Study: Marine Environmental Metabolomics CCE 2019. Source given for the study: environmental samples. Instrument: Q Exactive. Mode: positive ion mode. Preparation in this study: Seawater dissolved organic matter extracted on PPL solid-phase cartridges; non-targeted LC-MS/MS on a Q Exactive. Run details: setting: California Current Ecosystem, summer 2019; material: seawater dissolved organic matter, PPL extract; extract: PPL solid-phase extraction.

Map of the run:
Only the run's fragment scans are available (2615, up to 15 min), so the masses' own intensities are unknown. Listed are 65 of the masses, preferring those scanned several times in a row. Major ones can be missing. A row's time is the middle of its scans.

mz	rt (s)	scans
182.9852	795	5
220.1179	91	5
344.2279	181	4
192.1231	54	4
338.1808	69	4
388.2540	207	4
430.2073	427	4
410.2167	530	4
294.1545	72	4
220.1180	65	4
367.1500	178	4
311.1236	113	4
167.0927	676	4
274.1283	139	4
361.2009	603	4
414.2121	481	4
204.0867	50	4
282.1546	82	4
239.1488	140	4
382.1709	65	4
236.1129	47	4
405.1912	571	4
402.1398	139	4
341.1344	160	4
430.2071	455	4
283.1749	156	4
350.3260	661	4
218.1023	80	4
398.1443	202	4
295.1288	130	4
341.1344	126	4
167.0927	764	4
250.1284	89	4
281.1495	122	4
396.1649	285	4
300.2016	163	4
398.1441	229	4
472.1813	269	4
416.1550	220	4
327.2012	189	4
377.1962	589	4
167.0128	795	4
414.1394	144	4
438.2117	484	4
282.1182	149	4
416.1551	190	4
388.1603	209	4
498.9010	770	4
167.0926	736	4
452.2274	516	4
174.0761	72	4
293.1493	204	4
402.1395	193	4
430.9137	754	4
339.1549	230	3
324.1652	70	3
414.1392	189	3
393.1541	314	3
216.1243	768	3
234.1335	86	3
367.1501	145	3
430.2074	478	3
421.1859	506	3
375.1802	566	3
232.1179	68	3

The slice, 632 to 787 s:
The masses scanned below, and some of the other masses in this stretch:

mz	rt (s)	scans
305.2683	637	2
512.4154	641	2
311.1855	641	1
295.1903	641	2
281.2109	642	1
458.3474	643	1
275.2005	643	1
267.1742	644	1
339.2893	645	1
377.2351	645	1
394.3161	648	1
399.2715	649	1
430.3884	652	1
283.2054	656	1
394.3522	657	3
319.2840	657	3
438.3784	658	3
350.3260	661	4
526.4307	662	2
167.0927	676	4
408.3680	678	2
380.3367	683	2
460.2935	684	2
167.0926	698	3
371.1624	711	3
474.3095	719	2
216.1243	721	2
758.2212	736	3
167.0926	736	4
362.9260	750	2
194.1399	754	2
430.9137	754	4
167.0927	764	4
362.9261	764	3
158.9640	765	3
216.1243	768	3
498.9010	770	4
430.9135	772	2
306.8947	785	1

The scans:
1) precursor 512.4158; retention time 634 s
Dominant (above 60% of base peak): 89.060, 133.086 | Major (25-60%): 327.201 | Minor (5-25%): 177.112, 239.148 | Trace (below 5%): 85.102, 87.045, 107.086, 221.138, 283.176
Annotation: C26H58NO8+; most likely C26H54O8 as [M+NH4]+. No structure assigned. Likely class: Organooxygen compounds.
Peak assignments:
m/z 89.060 C4H9O2+
m/z 133.086 C6H13O3+
m/z 177.112 C8H17O4+
m/z 283.176 C12H27O7+

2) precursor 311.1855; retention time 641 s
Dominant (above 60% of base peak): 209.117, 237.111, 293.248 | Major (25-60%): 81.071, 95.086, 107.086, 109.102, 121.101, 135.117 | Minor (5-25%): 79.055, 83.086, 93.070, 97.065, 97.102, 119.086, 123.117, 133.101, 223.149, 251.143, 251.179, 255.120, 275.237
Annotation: C17H27O5+; most likely C17H26O5 as [M+H]+. No structure assigned.
Peak assignments:
m/z 79.055 C6H7+
m/z 81.071 C6H9+
m/z 83.086 C6H11+
m/z 93.070 C7H9+
m/z 95.086 C7H11+
m/z 97.065 C6H9O+
m/z 97.102 C7H13+
m/z 107.086 C8H11+
m/z 109.102 C8H13+
m/z 119.086 C9H11+ loss of C8H16O5
m/z 121.101 C9H13+ loss of C8H14O5
m/z 123.117 C9H15+ loss of C8H12O5
m/z 133.101 C10H13+ loss of C7H14O5
m/z 135.117 C10H15+ loss of C7H12O5
m/z 209.117 C12H17O3+ loss of C5H10O2

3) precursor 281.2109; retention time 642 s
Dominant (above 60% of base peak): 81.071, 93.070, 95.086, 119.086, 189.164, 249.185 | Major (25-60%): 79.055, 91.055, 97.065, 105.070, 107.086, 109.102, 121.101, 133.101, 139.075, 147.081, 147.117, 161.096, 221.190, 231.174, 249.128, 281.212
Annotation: Composition C17H29O3+; not identified further.
Peak assignments:
m/z 79.055 C6H7+
m/z 81.071 C6H9+
m/z 91.055 C7H7+ loss of C10H22O3
m/z 93.070 C7H9+ loss of C10H20O3
m/z 95.086 C7H11+ loss of C10H18O3
m/z 97.065 C6H9O+ loss of C11H20O2
m/z 105.070 C8H9+ loss of C9H20O3
m/z 107.086 C8H11+ loss of C9H18O3
m/z 109.102 C8H13+ loss of C9H16O3
m/z 119.086 C9H11+ loss of C8H18O3
m/z 121.101 C9H13+ loss of C8H16O3
m/z 133.101 C10H13+ loss of C7H16O3
m/z 139.075 C8H11O2+ loss of C9H18O
m/z 147.081 C10H11O+
m/z 147.117 C11H15+ loss of C6H14O3
m/z 189.164 C14H21+ loss of C3H8O3
m/z 221.190 C15H25O+ loss of C2H4O2
m/z 231.174 C16H23O+
m/z 249.185 C16H25O2+ loss of CH4O
m/z 281.212 C17H29O3+ precursor

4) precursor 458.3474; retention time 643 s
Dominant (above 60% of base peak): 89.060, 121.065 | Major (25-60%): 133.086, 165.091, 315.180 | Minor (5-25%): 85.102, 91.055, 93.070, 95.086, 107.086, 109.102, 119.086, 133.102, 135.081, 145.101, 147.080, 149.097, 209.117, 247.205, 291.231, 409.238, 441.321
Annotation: Composition C25H48NO6+; not identified further. Likely class: Benzene and substituted derivatives.
Peak assignments:
m/z 85.102 C6H13+
m/z 91.055 C7H7+
m/z 93.070 C7H9+
m/z 95.086 C7H11+
m/z 107.086 C8H11+
m/z 109.102 C8H13+
m/z 119.086 C9H11+
m/z 121.065 C8H9O+
m/z 133.102 C10H13+
m/z 135.081 C9H11O+
m/z 145.101 C11H13+
m/z 147.080 C10H11O+
m/z 149.097 C10H13O+
m/z 165.091 C10H13O2+
m/z 315.180 C16H27O6+ loss of C9H21N
m/z 441.321 C25H45O6+ loss of NH3

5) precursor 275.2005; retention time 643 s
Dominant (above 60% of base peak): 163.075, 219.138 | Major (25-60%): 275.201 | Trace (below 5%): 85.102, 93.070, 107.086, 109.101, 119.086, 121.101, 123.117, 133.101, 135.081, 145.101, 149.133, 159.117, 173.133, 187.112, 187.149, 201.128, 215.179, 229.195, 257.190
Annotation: Composition C18H27O2+; not identified further.
Peak assignments:
m/z 85.102 C6H13+ loss of C12H14O2
m/z 159.117 C12H15+ loss of C6H12O2
m/z 163.075 C10H11O2+ loss of C8H16
m/z 219.138 C14H19O2+ loss of C4H8
m/z 275.201 C18H27O2+ precursor

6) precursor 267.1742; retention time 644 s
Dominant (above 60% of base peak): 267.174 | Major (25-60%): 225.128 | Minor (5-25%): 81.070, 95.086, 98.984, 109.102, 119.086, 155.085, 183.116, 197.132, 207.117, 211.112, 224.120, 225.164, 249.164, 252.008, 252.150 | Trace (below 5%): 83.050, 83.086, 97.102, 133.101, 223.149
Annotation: Composition C19H23O+; not identified further.
Peak assignments:
m/z 81.070 C6H9+ loss of C13H14O
m/z 83.050 C5H7O+ loss of C14H16
m/z 83.086 C6H11+ loss of C13H12O
m/z 95.086 C7H11+ loss of C12H12O
m/z 97.102 C7H13+ loss of C12H10O
m/z 109.102 C8H13+ loss of C11H10O
m/z 119.086 C9H11+ loss of C10H12O
m/z 133.101 C10H13+ loss of C9H10O
m/z 155.085 C12H11+ loss of C7H12O
m/z 197.132 C15H17+ loss of C4H6O
m/z 207.117 C16H15+ loss of C3H8O
m/z 211.112 C15H15O+ loss of C4H8
m/z 223.149 C17H19+ loss of C2H4O
m/z 224.120 C16H16O+•
m/z 225.128 C16H17O+ loss of C3H6
m/z 225.164 C17H21+ loss of C2H2O
m/z 249.164 C19H21+ loss of H2O
m/z 267.174 C19H23O+ precursor

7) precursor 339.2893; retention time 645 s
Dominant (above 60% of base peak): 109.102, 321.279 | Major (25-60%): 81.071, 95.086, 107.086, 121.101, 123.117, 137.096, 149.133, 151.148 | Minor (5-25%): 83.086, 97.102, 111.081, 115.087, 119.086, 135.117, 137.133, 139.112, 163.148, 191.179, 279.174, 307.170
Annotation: Composition C21H39O3+; not identified further.
Peak assignments:
m/z 81.071 C6H9+
m/z 83.086 C6H11+
m/z 95.086 C7H11+
m/z 97.102 C7H13+
m/z 107.086 C8H11+
m/z 109.102 C8H13+
m/z 111.081 C7H11O+
m/z 119.086 C9H11+
m/z 121.101 C9H13+
m/z 123.117 C9H15+
m/z 135.117 C10H15+
m/z 137.096 C9H13O+
m/z 137.133 C10H17+
m/z 139.112 C9H15O+
m/z 149.133 C11H17+ loss of C10H22O3
m/z 151.148 C11H19+ loss of C10H20O3
m/z 163.148 C12H19+ loss of C9H20O3
m/z 191.179 C14H23+ loss of C7H16O3
m/z 321.279 C21H37O2+ loss of H2O

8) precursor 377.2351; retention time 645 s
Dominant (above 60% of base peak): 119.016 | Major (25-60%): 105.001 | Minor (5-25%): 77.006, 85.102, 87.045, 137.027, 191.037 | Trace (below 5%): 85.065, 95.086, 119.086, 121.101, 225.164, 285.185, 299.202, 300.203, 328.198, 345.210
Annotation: C19H37O5S+; most likely C19H36O5S as [M+H]+. No structure assigned. Likely class: Carboxylic acids and derivatives.
Peak assignments:
m/z 77.006 C2H5OS+
m/z 85.102 C6H13+
m/z 87.045 C4H7O2+
m/z 105.001 C3H5O2S+
m/z 119.016 C4H7O2S+
m/z 137.027 C4H9O3S+
m/z 191.037 C7H11O4S+ loss of C12H26O

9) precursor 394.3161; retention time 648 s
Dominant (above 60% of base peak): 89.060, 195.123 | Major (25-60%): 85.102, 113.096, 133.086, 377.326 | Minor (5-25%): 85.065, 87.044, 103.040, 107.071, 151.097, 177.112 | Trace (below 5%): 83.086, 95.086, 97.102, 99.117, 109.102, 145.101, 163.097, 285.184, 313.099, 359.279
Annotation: C20H44NO6+; most likely C20H40O6 as [M+NH4]+. No structure assigned.
Peak assignments:
m/z 83.086 C6H11+
m/z 85.065 C5H9O+
m/z 85.102 C6H13+
m/z 87.044 C4H7O2+
m/z 89.060 C4H9O2+
m/z 103.040 C4H7O3+
m/z 107.071 C4H11O3+
m/z 113.096 C7H13O+
m/z 133.086 C6H13O3+
m/z 151.097 C6H15O4+
m/z 163.097 C7H15O4+
m/z 177.112 C8H17O4+
m/z 195.123 C8H19O5+ loss of C12H25NO

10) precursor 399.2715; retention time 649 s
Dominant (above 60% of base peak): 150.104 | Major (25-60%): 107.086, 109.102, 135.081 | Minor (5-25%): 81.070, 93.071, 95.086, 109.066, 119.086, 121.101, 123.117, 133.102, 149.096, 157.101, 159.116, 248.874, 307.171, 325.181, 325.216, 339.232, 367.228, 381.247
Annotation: Comes out with scan 9, and together they fit one molecule, C20H40O6, as [M+NH4]+ there and [M+Na]+ here. The ion is then C20H40NaO6+.
Peak assignments:
m/z 81.070 C6H9+
m/z 93.071 C7H9+
m/z 95.086 C7H11+
m/z 107.086 C8H11+
m/z 109.066 C7H9O+
m/z 109.102 C8H13+
m/z 119.086 C9H11+
m/z 121.101 C9H13+
m/z 123.117 C9H15+
m/z 133.102 C10H13+
m/z 135.081 C9H11O+
m/z 149.096 C10H13O+
m/z 150.104 C10H14O+•
m/z 157.101 C12H13+

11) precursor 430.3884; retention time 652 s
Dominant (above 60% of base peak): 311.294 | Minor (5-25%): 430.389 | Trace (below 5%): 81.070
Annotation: Composition C25H52NO4+; not identified further.
Possible structures for C25H52NO4 [M]+ (probability):
bis(2-hydroxyethyl)-methyl-(2-octadecanoyloxyethyl)azanium, CCCCCCCCCCCCCCCCCC(=O)OCC[N+](C)(CCO)CCO, p=0.36
something else, p=0.64
Peak assignments:
m/z 311.294 C20H39O2+ loss of C5H13NO2
m/z 430.389 C25H52NO4+ precursor

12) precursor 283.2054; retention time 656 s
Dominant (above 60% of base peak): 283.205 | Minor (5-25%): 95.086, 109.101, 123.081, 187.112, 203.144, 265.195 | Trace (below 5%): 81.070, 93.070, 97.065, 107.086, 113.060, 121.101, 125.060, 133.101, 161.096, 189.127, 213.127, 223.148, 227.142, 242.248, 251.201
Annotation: Composition C20H27O+; not identified further.
Peak assignments:
m/z 81.070 C6H9+
m/z 93.070 C7H9+ loss of C13H18O
m/z 95.086 C7H11+ loss of C13H16O
m/z 97.065 C6H9O+ loss of C14H18
m/z 107.086 C8H11+ loss of C12H16O
m/z 109.101 C8H13+ loss of C12H14O
m/z 121.101 C9H13+ loss of C11H14O
m/z 123.081 C8H11O+ loss of C12H16
m/z 133.101 C10H13+ loss of C10H14O
m/z 161.096 C11H13O+ loss of C9H14
m/z 187.112 C13H15O+ loss of C7H12
m/z 189.127 C13H17O+ loss of C7H10
m/z 203.144 C14H19O+ loss of C6H8
m/z 213.127 C15H17O+ loss of C5H10
m/z 283.205 C20H27O+ precursor

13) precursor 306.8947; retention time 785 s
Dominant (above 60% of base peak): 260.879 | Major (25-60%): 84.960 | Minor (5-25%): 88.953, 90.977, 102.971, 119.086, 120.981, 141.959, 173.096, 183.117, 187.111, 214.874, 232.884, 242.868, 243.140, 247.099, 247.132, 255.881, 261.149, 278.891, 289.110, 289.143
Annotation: Likely inorganic or metal-containing ion.

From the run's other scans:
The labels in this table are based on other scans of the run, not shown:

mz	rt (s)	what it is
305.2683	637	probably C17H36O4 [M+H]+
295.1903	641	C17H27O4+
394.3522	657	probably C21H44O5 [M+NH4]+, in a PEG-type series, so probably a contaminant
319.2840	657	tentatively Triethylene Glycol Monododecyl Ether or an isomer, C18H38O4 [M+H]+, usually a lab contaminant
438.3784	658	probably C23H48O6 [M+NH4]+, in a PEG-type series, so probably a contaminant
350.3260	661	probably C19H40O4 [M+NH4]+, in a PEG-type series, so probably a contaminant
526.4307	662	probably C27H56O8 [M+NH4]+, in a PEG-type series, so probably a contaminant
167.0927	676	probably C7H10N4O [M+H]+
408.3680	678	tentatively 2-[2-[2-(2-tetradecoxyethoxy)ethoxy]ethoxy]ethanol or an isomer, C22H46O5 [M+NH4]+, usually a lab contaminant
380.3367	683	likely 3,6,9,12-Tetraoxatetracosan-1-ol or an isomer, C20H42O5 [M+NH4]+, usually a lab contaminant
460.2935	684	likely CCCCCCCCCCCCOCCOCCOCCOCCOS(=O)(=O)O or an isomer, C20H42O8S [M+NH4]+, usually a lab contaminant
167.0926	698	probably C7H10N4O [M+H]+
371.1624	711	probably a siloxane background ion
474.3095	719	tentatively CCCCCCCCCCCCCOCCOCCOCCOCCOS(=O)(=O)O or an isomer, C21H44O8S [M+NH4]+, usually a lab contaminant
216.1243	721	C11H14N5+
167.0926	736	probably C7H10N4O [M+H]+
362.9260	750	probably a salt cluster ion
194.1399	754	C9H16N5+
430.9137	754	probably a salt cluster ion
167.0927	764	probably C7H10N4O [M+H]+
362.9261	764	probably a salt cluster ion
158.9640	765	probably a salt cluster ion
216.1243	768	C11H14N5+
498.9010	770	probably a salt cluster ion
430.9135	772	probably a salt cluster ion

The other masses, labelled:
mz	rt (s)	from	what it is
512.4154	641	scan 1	probably C26H54O8 [M+NH4]+, in a PEG-type series, so probably a contaminant
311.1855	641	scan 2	probably C17H26O5 [M+H]+
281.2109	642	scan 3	C17H29O3+
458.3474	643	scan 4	C25H48NO6+
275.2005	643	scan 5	C18H27O2+
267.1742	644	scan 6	C19H23O+
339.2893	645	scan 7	C21H39O3+
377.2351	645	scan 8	probably C19H36O5S [M+H]+
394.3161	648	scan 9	probably C20H40O6 [M+NH4]+
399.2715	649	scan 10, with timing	probably [M+Na]+ of the molecule that gives 394.3161 (C20H40O6)
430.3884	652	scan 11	C25H52NO4+
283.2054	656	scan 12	C20H27O+
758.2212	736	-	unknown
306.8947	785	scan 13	probably an inorganic or metal-containing ion

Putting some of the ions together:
- At 648 s, 2 masses probably come from one molecule, C20H40O6: 394.3161 [M+NH4]+ and 399.2715 [M+Na]+.